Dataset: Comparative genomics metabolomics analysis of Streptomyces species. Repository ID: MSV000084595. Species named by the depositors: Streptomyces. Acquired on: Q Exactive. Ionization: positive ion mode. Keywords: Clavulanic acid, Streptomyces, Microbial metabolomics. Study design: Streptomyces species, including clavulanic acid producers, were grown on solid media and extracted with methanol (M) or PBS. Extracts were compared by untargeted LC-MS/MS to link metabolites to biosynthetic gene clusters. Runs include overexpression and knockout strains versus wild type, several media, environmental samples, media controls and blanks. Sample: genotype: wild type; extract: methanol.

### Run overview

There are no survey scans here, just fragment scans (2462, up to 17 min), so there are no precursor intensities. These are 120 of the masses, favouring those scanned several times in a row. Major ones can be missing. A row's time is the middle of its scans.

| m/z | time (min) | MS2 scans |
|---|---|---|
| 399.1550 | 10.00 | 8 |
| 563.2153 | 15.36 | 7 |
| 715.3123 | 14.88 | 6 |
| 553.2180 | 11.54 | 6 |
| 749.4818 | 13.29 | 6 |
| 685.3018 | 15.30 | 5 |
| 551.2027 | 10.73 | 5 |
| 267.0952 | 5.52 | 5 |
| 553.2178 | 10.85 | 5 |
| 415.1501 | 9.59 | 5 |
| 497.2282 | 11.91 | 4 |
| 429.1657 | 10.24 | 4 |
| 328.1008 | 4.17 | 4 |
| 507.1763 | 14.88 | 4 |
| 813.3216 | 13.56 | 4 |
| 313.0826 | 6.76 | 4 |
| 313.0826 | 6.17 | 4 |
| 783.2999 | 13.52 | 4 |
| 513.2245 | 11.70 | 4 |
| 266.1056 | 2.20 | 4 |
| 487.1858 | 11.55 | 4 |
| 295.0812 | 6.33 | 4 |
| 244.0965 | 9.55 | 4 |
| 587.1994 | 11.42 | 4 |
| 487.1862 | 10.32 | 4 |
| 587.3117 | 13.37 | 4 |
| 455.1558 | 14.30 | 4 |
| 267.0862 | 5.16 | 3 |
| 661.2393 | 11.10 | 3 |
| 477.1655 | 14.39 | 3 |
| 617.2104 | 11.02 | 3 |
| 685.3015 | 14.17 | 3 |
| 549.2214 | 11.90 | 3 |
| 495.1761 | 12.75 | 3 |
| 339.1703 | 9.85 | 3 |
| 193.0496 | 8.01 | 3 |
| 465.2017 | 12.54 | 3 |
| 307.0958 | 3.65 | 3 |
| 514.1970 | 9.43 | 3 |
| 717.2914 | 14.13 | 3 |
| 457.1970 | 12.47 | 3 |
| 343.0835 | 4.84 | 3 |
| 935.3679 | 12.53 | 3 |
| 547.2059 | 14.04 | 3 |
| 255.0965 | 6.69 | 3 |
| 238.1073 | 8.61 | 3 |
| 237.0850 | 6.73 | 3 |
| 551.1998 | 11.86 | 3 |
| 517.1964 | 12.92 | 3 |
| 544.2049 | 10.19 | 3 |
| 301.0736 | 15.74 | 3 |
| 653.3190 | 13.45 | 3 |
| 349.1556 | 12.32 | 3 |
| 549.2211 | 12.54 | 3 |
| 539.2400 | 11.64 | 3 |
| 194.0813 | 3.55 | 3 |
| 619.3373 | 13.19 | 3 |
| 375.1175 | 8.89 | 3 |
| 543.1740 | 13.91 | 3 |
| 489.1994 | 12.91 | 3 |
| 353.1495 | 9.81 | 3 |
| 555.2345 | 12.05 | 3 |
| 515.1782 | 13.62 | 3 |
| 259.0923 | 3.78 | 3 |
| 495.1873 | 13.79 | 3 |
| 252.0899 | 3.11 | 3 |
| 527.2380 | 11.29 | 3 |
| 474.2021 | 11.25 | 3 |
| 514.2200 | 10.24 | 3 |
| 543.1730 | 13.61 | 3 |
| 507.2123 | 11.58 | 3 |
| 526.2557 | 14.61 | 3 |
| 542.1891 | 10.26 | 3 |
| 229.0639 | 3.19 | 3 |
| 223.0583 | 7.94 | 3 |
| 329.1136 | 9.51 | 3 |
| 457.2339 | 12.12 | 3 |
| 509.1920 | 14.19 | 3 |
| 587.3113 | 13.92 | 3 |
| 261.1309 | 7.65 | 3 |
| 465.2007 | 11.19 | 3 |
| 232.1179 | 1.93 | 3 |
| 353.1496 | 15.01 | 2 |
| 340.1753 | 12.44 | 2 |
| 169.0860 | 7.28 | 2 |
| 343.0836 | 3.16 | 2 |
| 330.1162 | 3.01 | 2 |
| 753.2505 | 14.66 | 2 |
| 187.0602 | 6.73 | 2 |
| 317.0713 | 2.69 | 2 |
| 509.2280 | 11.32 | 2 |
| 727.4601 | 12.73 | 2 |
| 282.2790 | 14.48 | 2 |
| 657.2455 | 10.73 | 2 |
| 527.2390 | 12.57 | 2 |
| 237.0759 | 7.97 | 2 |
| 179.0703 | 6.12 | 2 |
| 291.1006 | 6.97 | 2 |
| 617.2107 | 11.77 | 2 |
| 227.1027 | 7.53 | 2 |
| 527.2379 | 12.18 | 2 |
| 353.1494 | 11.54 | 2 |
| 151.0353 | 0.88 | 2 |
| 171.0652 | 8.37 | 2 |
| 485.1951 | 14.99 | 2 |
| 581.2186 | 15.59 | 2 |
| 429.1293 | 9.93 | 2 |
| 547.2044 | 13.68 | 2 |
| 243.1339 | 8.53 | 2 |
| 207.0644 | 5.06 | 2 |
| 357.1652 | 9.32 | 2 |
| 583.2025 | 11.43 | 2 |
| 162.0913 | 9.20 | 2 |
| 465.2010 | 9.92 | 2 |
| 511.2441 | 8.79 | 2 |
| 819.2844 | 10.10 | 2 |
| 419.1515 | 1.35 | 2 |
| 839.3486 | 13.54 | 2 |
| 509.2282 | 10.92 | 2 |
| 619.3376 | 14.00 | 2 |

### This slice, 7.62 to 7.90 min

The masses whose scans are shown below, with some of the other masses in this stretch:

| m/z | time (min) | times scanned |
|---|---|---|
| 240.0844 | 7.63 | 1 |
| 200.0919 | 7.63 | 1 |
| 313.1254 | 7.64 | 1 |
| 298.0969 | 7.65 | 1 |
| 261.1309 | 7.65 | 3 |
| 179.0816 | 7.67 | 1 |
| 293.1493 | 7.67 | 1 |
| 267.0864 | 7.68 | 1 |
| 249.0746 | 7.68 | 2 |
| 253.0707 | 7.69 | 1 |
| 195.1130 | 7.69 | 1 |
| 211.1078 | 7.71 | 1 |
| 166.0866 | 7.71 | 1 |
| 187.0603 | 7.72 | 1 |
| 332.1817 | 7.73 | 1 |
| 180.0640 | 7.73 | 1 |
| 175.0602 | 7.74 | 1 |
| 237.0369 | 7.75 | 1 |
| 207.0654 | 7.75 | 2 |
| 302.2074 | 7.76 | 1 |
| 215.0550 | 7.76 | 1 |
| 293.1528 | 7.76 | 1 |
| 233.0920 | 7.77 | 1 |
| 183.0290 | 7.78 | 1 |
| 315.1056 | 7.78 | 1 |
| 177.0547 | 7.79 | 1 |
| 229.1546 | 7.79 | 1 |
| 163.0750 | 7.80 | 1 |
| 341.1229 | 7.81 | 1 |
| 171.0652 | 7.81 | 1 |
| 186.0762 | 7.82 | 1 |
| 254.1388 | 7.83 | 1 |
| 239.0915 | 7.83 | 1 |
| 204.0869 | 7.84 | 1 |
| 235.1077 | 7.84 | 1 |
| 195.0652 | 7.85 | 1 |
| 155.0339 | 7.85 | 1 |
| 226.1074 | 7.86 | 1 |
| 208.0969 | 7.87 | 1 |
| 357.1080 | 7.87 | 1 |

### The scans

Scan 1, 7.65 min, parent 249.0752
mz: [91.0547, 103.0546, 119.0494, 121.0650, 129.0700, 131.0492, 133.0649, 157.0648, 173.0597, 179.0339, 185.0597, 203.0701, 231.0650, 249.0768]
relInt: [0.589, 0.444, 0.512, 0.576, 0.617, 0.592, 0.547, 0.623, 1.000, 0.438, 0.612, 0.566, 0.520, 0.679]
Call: Ion C13H13O5+; neutral C13H12O5, RDBE 8; structure open.
Peak formulas, by exact mass: 91.0547 C7H7+ (loss of C6H6O5); 103.0546 C8H7+ (loss of C5H6O5); 119.0494 C8H7O+ (loss of C5H6O4); 121.0650 C8H9O+ (loss of C5H4O4); 129.0700 C10H9+ (loss of C3H4O5); 131.0492 C9H7O+ (loss of C4H6O4); 133.0649 C9H9O+ (loss of C4H4O4); 157.0648 C11H9O+ (loss of C2H4O4); 173.0597 C11H9O2+ (loss of C2H4O3); 179.0339 C9H7O4+ (loss of C4H6O); 185.0597 C12H9O2+ (loss of CH2O2 + H2O); 203.0701 C12H11O3+ (loss of CH2O2); 231.0650 C13H11O4+ (loss of H2O); 249.0768 C13H13O5+ precursor

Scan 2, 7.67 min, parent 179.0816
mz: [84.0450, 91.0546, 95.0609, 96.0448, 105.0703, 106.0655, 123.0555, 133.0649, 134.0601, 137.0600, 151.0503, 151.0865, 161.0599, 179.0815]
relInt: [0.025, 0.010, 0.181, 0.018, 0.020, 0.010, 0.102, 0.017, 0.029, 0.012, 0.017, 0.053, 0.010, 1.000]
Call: The ion is C9H11N2O2+.
Peak formulas, by exact mass: 84.0450 C4H6NO+ (loss of C5H5NO); 91.0546 C7H7+ (loss of C2H4N2O2); 95.0609 C5H7N2+ (loss of C4H4O2); 96.0448 C5H6NO+ (loss of C4H5NO); 105.0703 C8H9+ (loss of CH2N2O2); 106.0655 C7H8N+ (loss of C2H3NO2); 123.0555 C6H7N2O+ (loss of C3H4O); 134.0601 C8H8NO+ (loss of CH3NO); 137.0600 C8H9O2+ (loss of CH2N2); 151.0503 C7H7N2O2+ (loss of C2H4); 151.0865 C8H11N2O+ (loss of CO); 179.0815 C9H11N2O2+ precursor

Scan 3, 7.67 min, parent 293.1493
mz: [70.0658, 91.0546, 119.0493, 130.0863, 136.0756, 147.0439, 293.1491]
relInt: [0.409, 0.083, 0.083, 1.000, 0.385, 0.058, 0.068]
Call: Likely formula C15H20N2O4 ([M+H]+, ion C15H21N2O4+).
Peak formulas, by exact mass: 70.0658 C4H8N+; 91.0546 C7H7+; 119.0493 C8H7O+ (loss of C7H14N2O3); 130.0863 C6H12NO2+ (loss of C9H9NO2); 136.0756 C8H10NO+ (loss of C7H11NO3); 147.0439 C9H7O2+ (loss of C6H14N2O2); 293.1491 C15H21N2O4+ precursor

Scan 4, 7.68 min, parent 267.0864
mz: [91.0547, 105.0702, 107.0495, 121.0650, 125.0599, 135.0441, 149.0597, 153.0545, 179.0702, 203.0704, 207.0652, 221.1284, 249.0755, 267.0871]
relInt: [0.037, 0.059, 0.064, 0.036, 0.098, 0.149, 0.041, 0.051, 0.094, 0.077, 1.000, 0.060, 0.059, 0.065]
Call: The ion is C13H15O6+.
Peak formulas, by exact mass: 105.0702 C8H9+ (loss of C5H6O6); 107.0495 C7H7O+ (loss of C6H8O5); 125.0599 C7H9O2+ (loss of C6H6O4); 135.0441 C8H7O2+ (loss of C5H8O4); 149.0597 C9H9O2+ (loss of C4H6O4); 153.0545 C8H9O3+ (loss of C5H6O3); 179.0702 C10H11O3+ (loss of C3H4O3); 203.0704 C12H11O3+ (loss of CH2O2 + H2O); 207.0652 C11H11O4+ (loss of C2H4O2); 249.0755 C13H13O5+ (loss of H2O); 267.0871 C13H15O6+ precursor

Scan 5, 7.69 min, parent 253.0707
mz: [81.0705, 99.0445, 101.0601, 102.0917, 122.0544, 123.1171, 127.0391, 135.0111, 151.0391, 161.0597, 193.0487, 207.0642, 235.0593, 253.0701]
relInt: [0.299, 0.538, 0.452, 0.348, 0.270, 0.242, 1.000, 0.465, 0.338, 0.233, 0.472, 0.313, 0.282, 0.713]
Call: The ion at 127.0391 would be the monomer if this is a proton-bound dimer. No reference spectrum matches. No confident formula. Fragments with one fitting formula: 127.0391 C6H7O3+, 102.0917 C5H12NO+, 101.0601 C5H9O2+, 99.0445 C5H7O2+, 81.0705 C6H9+.

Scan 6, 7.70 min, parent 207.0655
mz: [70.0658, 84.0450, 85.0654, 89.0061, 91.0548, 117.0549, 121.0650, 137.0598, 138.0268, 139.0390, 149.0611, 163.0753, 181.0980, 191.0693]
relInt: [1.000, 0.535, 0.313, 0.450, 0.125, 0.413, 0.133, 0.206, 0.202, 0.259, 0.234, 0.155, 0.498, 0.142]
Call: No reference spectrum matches. No confident formula. Losses from the precursor: CO2 to 163.0753, C3H2O3 to 121.0650. Fragments with one fitting formula: 139.0390 C7H7O3+, 121.0650 C8H9O+, 91.0548 C7H7+, 85.0654 C5H9O+, 84.0450 C4H6NO+. Possible markers: 84.0450 (glutamate or glutamine fragment).

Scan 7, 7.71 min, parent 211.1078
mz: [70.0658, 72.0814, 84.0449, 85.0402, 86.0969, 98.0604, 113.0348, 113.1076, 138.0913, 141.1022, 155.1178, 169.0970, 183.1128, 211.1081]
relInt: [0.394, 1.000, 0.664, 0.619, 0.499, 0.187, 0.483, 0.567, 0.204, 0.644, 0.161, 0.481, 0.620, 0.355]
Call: The ion is C10H15N2O3+. Class: Carboxylic acids and derivatives.
Peak formulas, by exact mass: 70.0658 C4H8N+ (loss of C6H7NO3); 72.0814 C4H10N+ (loss of C6H5NO3); 84.0449 C4H6NO+ (loss of C6H9NO2); 85.0402 C3H5N2O+ (loss of C7H10O2); 86.0969 C5H12N+ (loss of C5H3NO3); 98.0604 C5H8NO+ (loss of C5H7NO2); 113.0348 C4H5N2O2+ (loss of C6H10O); 113.1076 C6H13N2+ (loss of C4H2O3); 138.0913 C8H12NO+ (loss of C2H3NO2); 141.1022 C7H13N2O+ (loss of C3H2O2); 155.1178 C8H15N2O+ (loss of C2O2); 169.0970 C8H13N2O2+ (loss of C2H2O); 183.1128 C9H15N2O2+ (loss of CO); 211.1081 C10H15N2O3+ precursor

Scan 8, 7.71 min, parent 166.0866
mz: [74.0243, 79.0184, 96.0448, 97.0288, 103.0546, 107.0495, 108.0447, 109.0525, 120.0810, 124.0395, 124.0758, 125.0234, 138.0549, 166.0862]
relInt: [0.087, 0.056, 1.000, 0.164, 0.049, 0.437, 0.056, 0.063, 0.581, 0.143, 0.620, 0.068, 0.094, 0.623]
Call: Likely formula C9H11NO2 ([M+H]+, ion C9H12NO2+).
Peak formulas, by exact mass: 74.0243 C2H4NO2+ (loss of C7H8); 79.0184 C5H3O+ (loss of C4H9NO); 96.0448 C5H6NO+ (loss of C4H6O); 97.0288 C5H5O2+ (loss of C4H7N); 103.0546 C8H7+ (loss of CH5NO2); 107.0495 C7H7O+ (loss of C2H5NO); 108.0447 C6H6NO+ (loss of C3H6O); 120.0810 C8H10N+ (loss of CH2O2); 124.0395 C6H6NO2+ (loss of C3H6); 124.0758 C7H10NO+ (loss of C2H2O); 138.0549 C7H8NO2+ (loss of C2H4); 166.0862 C9H12NO2+ precursor
Candidates for C9H11NO2 [M+H]+, with the chance of each: Phenylalanine, NC(Cc1ccccc1)C(=O)O, p=0.44; not listed, p=0.56

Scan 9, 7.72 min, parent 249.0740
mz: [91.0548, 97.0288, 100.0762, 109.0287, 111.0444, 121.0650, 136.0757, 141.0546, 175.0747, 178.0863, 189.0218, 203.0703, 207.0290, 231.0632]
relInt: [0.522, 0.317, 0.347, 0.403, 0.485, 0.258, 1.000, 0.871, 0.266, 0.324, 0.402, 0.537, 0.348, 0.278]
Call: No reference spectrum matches. No confident formula. Losses from the precursor: H2O to 231.0632, C2H2O3 to 175.0747. Fragments with one fitting formula: 141.0546 C7H9O3+, 121.0650 C8H9O+, 111.0444 C6H7O2+, 109.0287 C6H5O2+, 100.0762 C5H10NO+, 97.0288 C5H5O2+, 91.0548 C7H7+. Possible markers: 91.0548 (benzyl or tropylium).

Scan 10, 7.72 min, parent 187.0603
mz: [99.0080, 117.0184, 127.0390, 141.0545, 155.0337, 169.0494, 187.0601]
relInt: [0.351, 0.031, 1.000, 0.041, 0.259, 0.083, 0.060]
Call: Likely formula C8H10O5 ([M+H]+, ion C8H11O5+).
Peak formulas, by exact mass: 99.0080 C4H3O3+ (loss of C4H8O2); 127.0390 C6H7O3+ (loss of C2H4O2); 141.0545 C7H9O3+ (loss of CH2O2); 155.0337 C7H7O4+ (loss of CH4O); 169.0494 C8H9O4+ (loss of H2O); 187.0601 C8H11O5+ precursor
Candidates for C8H10O5 [M+H]+, with the chance of each: methyl 2-(3-methoxy-5-oxo-2H-furan-2-yl)acetate, COC(=O)CC1OC(=O)C=C1OC, p=0.17; Kjellmanianone, COC(=O)C1(O)CC(OC)=CC1=O, p=0.10; COC(=O)C1CC(OC)=CC(=O)O1 (in silico), p=0.04; methyl 2-(4-hydroxy-3-methyl-5-oxo-2H-furan-2-yl)acetate, COC(=O)CC1OC(=O)C(O)=C1C, p=0.04; not listed, p=0.65

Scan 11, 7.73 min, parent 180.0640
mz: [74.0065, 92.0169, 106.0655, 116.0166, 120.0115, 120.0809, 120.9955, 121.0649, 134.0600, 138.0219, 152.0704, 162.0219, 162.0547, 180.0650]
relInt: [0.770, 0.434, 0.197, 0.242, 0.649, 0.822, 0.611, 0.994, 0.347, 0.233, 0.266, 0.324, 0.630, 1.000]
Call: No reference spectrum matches. No confident formula. Losses from the precursor: H2O to 162.0547, CO to 152.0704, CH2O2 to 134.0600. Fragments with one fitting formula: 134.0600 C8H8NO+, 121.0649 C8H9O+, 120.0809 C8H10N+, 106.0655 C7H8N+. Possible markers: 120.0809 (phenylalanine immonium).

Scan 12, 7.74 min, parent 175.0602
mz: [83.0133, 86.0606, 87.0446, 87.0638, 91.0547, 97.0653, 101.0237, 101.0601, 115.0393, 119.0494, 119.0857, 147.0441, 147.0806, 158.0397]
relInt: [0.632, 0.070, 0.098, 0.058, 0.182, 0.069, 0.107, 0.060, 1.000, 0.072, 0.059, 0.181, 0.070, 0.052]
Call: The ion is C7H11O5+.
Peak formulas, by exact mass: 83.0133 C4H3O2+ (loss of C3H8O3); 87.0446 C4H7O2+ (loss of C3H4O3); 97.0653 C6H9O+ (loss of CH2O4); 101.0237 C4H5O3+ (loss of C3H6O2); 101.0601 C5H9O2+ (loss of C2H2O3); 115.0393 C5H7O3+ (loss of C2H4O2)

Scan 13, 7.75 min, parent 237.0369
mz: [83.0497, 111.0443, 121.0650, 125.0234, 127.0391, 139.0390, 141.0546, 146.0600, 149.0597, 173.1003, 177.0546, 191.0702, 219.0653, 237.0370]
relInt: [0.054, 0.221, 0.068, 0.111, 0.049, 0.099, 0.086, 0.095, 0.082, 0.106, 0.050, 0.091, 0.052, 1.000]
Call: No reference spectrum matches. No confident formula. Fragments with one fitting formula: 141.0546 C7H9O3+, 139.0390 C7H7O3+, 127.0391 C6H7O3+, 125.0234 C6H5O3+, 111.0443 C6H7O2+, 83.0497 C5H7O+.

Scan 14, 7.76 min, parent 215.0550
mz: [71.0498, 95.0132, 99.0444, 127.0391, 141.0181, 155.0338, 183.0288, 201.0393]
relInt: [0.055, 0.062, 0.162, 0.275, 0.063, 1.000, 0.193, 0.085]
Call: Likely formula C9H10O6 ([M+H]+, ion C9H11O6+).
Peak formulas, by exact mass: 71.0498 C4H7O+ (loss of C5H4O5); 95.0132 C5H3O2+ (loss of C4H8O4); 99.0444 C5H7O2+ (loss of C4H4O4); 127.0391 C6H7O3+ (loss of C3H4O3); 141.0181 C6H5O4+ (loss of C3H6O2); 155.0338 C7H7O4+ (loss of C2H4O2); 183.0288 C8H7O5+ (loss of CH4O); 201.0393 C8H9O6+ (loss of CH2)
Candidates for C9H10O6 [M+H]+, with the chance of each: COC(=O)CC1OC(=O)C=C1C(=O)OC, p=0.20; COC(=O)C1=C(C(=O)OC)C1C(=O)OC (in silico), p=0.07; COC(=O)C=C1OC(=O)C(OC)=C1OC (in silico), p=0.06; COC(=O)c1ccc(C(O)C(=O)OC)o1, p=0.06; COC(=O)C1=C(O)C(O)=C(C(=O)OC)C1, p=0.04; not listed, p=0.57

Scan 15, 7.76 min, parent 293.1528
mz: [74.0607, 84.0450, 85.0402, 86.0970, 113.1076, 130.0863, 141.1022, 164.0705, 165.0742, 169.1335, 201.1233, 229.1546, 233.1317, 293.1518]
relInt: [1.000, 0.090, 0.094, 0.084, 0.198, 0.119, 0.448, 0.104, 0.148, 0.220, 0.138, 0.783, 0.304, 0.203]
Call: Likely formula C12H24N2O4S ([M+H]+, ion C12H25N2O4S+).
Peak formulas, by exact mass: 74.0607 C3H8NO+; 84.0450 C4H6NO+; 85.0402 C3H5N2O+; 86.0970 C5H12N+; 113.1076 C6H13N2+ (loss of C6H12O4S); 130.0863 C6H12NO2+ (loss of C6H13NO2S); 141.1022 C7H13N2O+ (loss of C5H12O3S); 164.0705 C9H10NO2+; 165.0742 C10H13S+; 169.1335 C9H17N2O+ (loss of C3H8O3S); 201.1233 C9H17N2O3+ (loss of C3H8OS); 229.1546 C11H21N2O3+ (loss of CH4OS); 233.1317 C10H21N2O2S+ (loss of C2H4O2); 293.1518 C12H25N2O4S+ precursor

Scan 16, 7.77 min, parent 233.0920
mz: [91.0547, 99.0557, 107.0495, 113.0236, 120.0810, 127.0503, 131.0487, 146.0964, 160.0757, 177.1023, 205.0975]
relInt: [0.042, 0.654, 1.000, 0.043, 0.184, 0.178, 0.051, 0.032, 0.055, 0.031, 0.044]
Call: The ion is C12H13N2O3+.
Peak formulas, by exact mass: 91.0547 C7H7+ (loss of C5H6N2O3); 99.0557 C4H7N2O+ (loss of C8H6O2); 107.0495 C7H7O+ (loss of C5H6N2O2); 113.0236 C5H5O3+ (loss of C7H8N2); 120.0810 C8H10N+ (loss of C4H3NO3); 127.0503 C5H7N2O2+ (loss of C7H6O); 131.0487 C9H7O+ (loss of C3H6N2O2); 160.0757 C10H10NO+ (loss of C2H3NO2); 205.0975 C11H13N2O2+ (loss of CO)

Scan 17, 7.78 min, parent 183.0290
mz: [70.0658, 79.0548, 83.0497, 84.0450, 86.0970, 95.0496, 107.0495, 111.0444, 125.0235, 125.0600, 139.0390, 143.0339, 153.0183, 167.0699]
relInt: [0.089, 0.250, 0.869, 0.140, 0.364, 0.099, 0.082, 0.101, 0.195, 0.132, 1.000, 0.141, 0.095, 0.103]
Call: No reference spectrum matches. No confident formula. Losses from the precursor: CO2 to 139.0390. Fragments with one fitting formula: 153.0183 C7H5O4+, 143.0339 C6H7O4+, 139.0390 C7H7O3+, 125.0235 C6H5O3+, 111.0444 C6H7O2+, 107.0495 C7H7O+, 95.0496 C6H7O+, 83.0497 C5H7O+, 79.0548 C6H7+.

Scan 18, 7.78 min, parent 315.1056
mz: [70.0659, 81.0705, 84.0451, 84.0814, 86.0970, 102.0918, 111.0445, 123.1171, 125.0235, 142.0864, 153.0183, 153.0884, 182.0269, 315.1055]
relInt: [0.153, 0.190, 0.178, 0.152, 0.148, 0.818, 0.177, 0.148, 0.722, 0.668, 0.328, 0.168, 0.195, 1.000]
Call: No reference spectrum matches. No confident formula. Fragments with one fitting formula: 153.0183 C7H5O4+, 142.0864 C7H12NO2+, 125.0235 C6H5O3+, 111.0445 C6H7O2+, 102.0918 C5H12NO+, 86.0970 C5H12N+, 84.0814 C5H10N+, 81.0705 C6H9+. Possible markers: 86.0970 (leucine or isoleucine immonium), 84.0814 (lysine or pipecolate immonium).

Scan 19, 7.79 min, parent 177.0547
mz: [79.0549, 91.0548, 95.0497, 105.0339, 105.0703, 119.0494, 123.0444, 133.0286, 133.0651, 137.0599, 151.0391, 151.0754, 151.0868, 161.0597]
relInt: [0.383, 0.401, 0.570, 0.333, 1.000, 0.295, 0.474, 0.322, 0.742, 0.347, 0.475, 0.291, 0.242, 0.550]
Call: The ion is C10H9O3+.
Peak formulas, by exact mass: 79.0549 C6H7+ (loss of C4H2O3); 91.0548 C7H7+ (loss of C3H2O3); 95.0497 C6H7O+ (loss of C4H2O2); 105.0339 C7H5O+ (loss of C3H4O2); 105.0703 C8H9+ (loss of C2O3); 119.0494 C8H7O+ (loss of C2H2O2); 123.0444 C7H7O2+ (loss of C3H2O); 133.0286 C8H5O2+ (loss of C2H4O); 133.0651 C9H9O+ (loss of CO2); 151.0391 C8H7O3+ (loss of C2H2)

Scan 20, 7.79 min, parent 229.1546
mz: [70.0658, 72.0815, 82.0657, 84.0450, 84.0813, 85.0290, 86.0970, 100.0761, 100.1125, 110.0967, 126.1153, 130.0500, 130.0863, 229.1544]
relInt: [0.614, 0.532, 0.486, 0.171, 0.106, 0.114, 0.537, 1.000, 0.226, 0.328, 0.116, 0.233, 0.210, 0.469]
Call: Likely formula C11H20N2O3 ([M+H]+, ion C11H21N2O3+).
Peak formulas, by exact mass: 70.0658 C4H8N+ (loss of C7H13NO3); 72.0815 C4H10N+ (loss of C7H11NO3); 82.0657 C5H8N+ (loss of C6H13NO3); 84.0450 C4H6NO+ (loss of C7H15NO2); 84.0813 C5H10N+ (loss of C6H11NO3); 85.0290 C4H5O2+ (loss of C7H16N2O); 86.0970 C5H12N+ (loss of C6H9NO3); 100.0761 C5H10NO+ (loss of C6H11NO2); 100.1125 C6H14N+ (loss of C5H7NO3); 110.0967 C7H12N+ (loss of C4H9NO3); 130.0500 C5H8NO3+ (loss of C6H13N); 130.0863 C6H12NO2+ (loss of C5H9NO); 229.1544 C11H21N2O3+ precursor

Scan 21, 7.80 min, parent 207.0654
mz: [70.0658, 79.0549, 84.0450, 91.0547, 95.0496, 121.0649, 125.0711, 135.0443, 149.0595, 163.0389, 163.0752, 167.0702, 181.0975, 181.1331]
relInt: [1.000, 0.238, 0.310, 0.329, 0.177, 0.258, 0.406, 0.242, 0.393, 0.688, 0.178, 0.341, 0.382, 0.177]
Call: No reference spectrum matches. No confident formula. Losses from the precursor: CO2 to 163.0752, C3H2O3 to 121.0649. Fragments with one fitting formula: 125.0711 C6H9N2O+, 121.0649 C8H9O+, 95.0496 C6H7O+, 91.0547 C7H7+, 84.0450 C4H6NO+, 79.0549 C6H7+. Possible markers: 91.0547 (benzyl or tropylium), 84.0450 (glutamate or glutamine fragment).

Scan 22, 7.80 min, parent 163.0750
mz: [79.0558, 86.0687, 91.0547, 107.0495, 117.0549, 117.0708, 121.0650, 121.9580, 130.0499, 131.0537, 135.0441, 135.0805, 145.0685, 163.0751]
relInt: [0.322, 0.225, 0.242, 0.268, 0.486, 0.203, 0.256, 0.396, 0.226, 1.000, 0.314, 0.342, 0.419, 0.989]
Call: The ion is C10H11O2+. This scan alone may not settle the call.

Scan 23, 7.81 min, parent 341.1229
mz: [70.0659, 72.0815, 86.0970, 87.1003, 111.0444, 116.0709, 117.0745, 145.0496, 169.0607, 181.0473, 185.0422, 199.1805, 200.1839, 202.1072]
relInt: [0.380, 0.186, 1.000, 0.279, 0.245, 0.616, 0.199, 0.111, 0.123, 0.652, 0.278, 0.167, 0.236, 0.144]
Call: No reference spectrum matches. No confident formula. Fragments with one fitting formula: 169.0607 C7H9N2O3+, 145.0496 C6H9O4+, 116.0709 C5H10NO2+, 111.0444 C6H7O2+, 86.0970 C5H12N+. Possible markers: 86.0970 (leucine or isoleucine immonium).

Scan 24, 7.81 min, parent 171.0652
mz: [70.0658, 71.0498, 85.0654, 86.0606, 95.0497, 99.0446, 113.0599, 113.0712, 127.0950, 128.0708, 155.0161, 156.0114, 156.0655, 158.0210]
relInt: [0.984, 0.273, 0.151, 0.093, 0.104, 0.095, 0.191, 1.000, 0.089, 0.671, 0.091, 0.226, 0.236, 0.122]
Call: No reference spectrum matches. No confident formula. Losses from the precursor: C3H2O3 to 85.0654. Fragments with one fitting formula: 113.0712 C5H9N2O+, 113.0599 C6H9O2+, 99.0446 C5H7O2+, 95.0497 C6H7O+, 85.0654 C5H9O+.

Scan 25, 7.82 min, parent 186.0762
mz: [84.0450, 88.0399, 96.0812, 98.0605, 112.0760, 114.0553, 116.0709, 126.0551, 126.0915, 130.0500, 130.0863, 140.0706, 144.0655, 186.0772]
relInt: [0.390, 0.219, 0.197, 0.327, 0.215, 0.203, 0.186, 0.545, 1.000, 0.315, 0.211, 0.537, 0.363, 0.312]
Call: Likely formula C8H11NO4 ([M+H]+, ion C8H12NO4+).
Peak formulas, by exact mass: 84.0450 C4H6NO+ (loss of C4H6O3); 88.0399 C3H6NO2+ (loss of C5H6O2); 96.0812 C6H10N+ (loss of C2H2O4); 98.0605 C5H8NO+ (loss of C3H4O3); 112.0760 C6H10NO+ (loss of C2H2O3); 114.0553 C5H8NO2+ (loss of C3H4O2); 116.0709 C5H10NO2+ (loss of C3H2O2); 126.0551 C6H8NO2+ (loss of C2H4O2); 130.0500 C5H8NO3+ (loss of C3H4O); 130.0863 C6H12NO2+ (loss of C2O2); 140.0706 C7H10NO2+ (loss of CH2O2); 144.0655 C6H10NO3+ (loss of C2H2O); 186.0772 C8H12NO4+ precursor

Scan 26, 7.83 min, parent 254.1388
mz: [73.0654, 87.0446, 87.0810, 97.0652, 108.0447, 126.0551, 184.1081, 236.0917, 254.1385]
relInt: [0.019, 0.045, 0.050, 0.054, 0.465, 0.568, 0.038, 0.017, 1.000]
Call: The ion is C13H20NO4+.
Peak formulas, by exact mass: 87.0446 C4H7O2+ (loss of C9H13NO2); 87.0810 C5H11O+ (loss of C8H9NO3); 97.0652 C6H9O+ (loss of C7H11NO3); 108.0447 C6H6NO+ (loss of C7H14O3); 126.0551 C6H8NO2+ (loss of C7H12O2); 254.1385 C13H20NO4+ precursor

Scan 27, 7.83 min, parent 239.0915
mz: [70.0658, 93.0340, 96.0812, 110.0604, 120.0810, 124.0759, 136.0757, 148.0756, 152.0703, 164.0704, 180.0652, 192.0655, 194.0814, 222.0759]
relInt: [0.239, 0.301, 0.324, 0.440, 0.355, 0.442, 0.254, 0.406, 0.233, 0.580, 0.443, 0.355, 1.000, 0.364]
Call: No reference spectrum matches. No confident formula. Losses from the precursor: C6H10O4 to 93.0340. Fragments with one fitting formula: 148.0756 C9H10NO+, 136.0757 C8H10NO+, 120.0810 C8H10N+, 110.0604 C6H8NO+, 96.0812 C6H10N+, 93.0340 C6H5O+. Possible markers: 136.0757 (tyrosine immonium), 120.0810 (phenylalanine immonium).

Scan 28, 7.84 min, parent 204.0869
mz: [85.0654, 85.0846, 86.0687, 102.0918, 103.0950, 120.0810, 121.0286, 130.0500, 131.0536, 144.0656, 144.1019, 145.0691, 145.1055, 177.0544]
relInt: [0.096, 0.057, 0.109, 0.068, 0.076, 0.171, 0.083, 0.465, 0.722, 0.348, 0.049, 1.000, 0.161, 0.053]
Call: Likely formula C8H13NO5 ([M+H]+, ion C8H14NO5+). Much of the strong signal is not assigned to this ion.

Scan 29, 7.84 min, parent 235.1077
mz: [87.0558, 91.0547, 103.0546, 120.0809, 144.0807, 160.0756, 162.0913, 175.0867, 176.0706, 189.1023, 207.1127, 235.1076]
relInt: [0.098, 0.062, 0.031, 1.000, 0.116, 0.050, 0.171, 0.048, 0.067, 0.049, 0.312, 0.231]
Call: Tentatively CYCLO(-PHE-SER), O=C1NC(Cc2ccccc2)C(=O)NC1CO or a related isomer (C12H14N2O3, [M+H]+).
Peak formulas, by exact mass: 87.0558 C3H7N2O+ (loss of C9H8O2); 91.0547 C7H7+ (loss of C5H8N2O3); 120.0809 C8H10N+ (loss of C4H5NO3); 144.0807 C10H10N+ (loss of C2H5NO3); 160.0756 C10H10NO+ (loss of C2H5NO2); 162.0913 C10H12NO+ (loss of C2H3NO2); 175.0867 C10H11N2O+ (loss of C2H4O2); 176.0706 C10H10NO2+ (loss of C2H5NO); 189.1023 C11H13N2O+ (loss of CH2O2); 207.1127 C11H15N2O2+ (loss of CO); 235.1076 C12H15N2O3+ precursor

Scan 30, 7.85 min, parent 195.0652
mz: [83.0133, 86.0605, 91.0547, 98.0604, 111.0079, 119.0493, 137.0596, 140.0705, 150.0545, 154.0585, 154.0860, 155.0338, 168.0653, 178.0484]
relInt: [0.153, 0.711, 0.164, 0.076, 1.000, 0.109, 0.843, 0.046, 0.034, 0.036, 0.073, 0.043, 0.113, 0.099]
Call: Likely formula C10H10O4 ([M+H]+, ion C10H11O4+).
Peak formulas, by exact mass: 83.0133 C4H3O2+ (loss of C6H8O2); 91.0547 C7H7+ (loss of C3H4O4); 111.0079 C5H3O3+ (loss of C5H8O); 119.0493 C8H7O+ (loss of C2H4O3); 137.0596 C8H9O2+ (loss of C2H2O2); 155.0338 C7H7O4+ (loss of C3H4)

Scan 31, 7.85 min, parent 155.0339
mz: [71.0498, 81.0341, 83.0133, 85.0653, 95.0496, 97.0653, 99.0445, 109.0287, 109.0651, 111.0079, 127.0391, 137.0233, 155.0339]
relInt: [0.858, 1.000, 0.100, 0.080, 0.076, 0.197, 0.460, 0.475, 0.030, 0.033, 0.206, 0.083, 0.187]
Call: patulin, C7H6O4, [M+H]+, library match (level 2). SMILES O=C1C=C2C(=CCOC2O)O1 Regioisomers cannot be ruled out by MS2.
Peak formulas, by exact mass: 71.0498 C4H7O+ (loss of C3O3); 81.0341 C5H5O+ (loss of C2H2O3); 83.0133 C4H3O2+ (loss of C3H4O2); 99.0445 C5H7O2+ (loss of C2O2); 109.0287 C6H5O2+ (loss of CH2O2); 111.0079 C5H3O3+ (loss of C2H4O); 127.0391 C6H7O3+ (loss of CO); 137.0233 C7H5O3+ (loss of H2O); 155.0339 C7H7O4+ precursor

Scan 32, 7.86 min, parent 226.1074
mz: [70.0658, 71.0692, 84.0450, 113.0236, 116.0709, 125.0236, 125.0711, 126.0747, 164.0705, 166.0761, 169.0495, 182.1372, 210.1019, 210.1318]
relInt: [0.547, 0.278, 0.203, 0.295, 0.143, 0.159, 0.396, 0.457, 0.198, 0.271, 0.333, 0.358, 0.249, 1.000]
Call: Best ion formula, uncertain: C11H16NO4+.

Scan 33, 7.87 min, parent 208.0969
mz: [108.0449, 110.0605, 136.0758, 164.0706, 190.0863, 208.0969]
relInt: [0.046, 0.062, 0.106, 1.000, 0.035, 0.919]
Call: The ion is C11H14NO3+.
Peak formulas, by exact mass: 108.0449 C6H6NO+ (loss of C5H8O2); 110.0605 C6H8NO+ (loss of C5H6O2); 136.0758 C8H10NO+ (loss of C3H4O2); 164.0706 C9H10NO2+ (loss of C2H4O); 208.0969 C11H14NO3+ precursor

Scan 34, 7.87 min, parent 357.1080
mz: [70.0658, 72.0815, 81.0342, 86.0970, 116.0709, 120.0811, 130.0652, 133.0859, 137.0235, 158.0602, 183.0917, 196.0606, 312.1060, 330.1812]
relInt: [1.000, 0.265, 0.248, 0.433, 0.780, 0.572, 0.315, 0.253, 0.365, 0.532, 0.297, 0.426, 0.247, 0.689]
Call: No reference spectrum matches. No confident formula. Fragments with one fitting formula: 133.0859 C6H13O3+, 130.0652 C9H8N+, 120.0811 C8H10N+, 116.0709 C5H10NO2+, 86.0970 C5H12N+. Possible markers: 133.0859 (polyethylene glycol unit), 130.0652 (indole methylene), 120.0811 (phenylalanine immonium).

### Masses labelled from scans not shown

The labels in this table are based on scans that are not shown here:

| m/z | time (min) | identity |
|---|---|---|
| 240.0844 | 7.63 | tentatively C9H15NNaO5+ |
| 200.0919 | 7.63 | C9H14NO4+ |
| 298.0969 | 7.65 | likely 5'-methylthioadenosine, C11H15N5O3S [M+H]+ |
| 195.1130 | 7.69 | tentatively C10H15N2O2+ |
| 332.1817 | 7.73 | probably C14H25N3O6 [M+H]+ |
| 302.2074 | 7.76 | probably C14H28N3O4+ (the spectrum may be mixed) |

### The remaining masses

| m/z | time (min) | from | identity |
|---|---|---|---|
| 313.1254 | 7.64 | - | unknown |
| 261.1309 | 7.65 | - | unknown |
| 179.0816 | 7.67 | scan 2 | C9H11N2O2+ |
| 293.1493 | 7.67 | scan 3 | probably C15H20N2O4 [M+H]+ |
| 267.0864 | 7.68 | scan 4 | C13H15O6+ |
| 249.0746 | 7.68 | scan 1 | C13H13O5+ |
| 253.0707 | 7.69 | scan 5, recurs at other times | unknown (perhaps background, or a peak's tail) |
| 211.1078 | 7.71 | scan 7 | C10H15N2O3+ |
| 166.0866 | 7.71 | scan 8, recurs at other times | probably C9H11NO2 [M+H]+ (perhaps background, or a peak's tail) |
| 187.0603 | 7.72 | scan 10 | probably C8H10O5 [M+H]+ |
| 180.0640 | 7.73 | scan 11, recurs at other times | unknown (perhaps background, or a peak's tail) |
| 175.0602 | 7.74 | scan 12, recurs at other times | C7H11O5+ (perhaps background, or a peak's tail) |
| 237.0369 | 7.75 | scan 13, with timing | probably [M+Na]+ of the molecule that gives 215.0550 (C9H10O6) |
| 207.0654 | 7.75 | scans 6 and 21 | unknown |
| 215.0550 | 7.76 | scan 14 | probably C9H10O6 [M+H]+ |
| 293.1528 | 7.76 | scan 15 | probably C12H24N2O4S [M+H]+ |
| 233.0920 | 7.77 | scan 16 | C12H13N2O3+ |
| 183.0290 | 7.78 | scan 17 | unknown |
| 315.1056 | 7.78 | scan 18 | unknown |
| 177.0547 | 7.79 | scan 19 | C10H9O3+ |
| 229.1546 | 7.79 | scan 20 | probably C11H20N2O3 [M+H]+ |
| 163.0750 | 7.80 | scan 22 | probably C10H11O2+ |
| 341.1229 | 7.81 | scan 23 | unknown |
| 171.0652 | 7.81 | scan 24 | unknown |
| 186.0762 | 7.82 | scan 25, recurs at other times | probably C8H11NO4 [M+H]+ (perhaps background, or a peak's tail) |
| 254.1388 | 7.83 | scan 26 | C13H20NO4+ |
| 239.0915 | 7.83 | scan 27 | unknown |
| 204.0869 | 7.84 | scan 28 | probably C8H13NO5 [M+H]+ (the spectrum may be mixed) |
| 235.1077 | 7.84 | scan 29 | tentatively CYCLO(-PHE-SER) or an isomer, C12H14N2O3 [M+H]+ |
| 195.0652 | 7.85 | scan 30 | probably C10H10O4 [M+H]+ |
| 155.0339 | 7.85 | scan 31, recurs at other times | putatively patulin, C7H6O4 [M+H]+ (perhaps background, or a peak's tail) |
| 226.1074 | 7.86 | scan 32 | tentatively C11H16NO4+ |
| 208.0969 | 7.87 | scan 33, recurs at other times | C11H14NO3+ (perhaps background, or a peak's tail) |
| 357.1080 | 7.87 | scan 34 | unknown |

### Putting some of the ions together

- At 7.76 min, 2 masses probably come from one molecule, C9H10O6: 215.0550 [M+H]+ and 237.0369 [M+Na]+.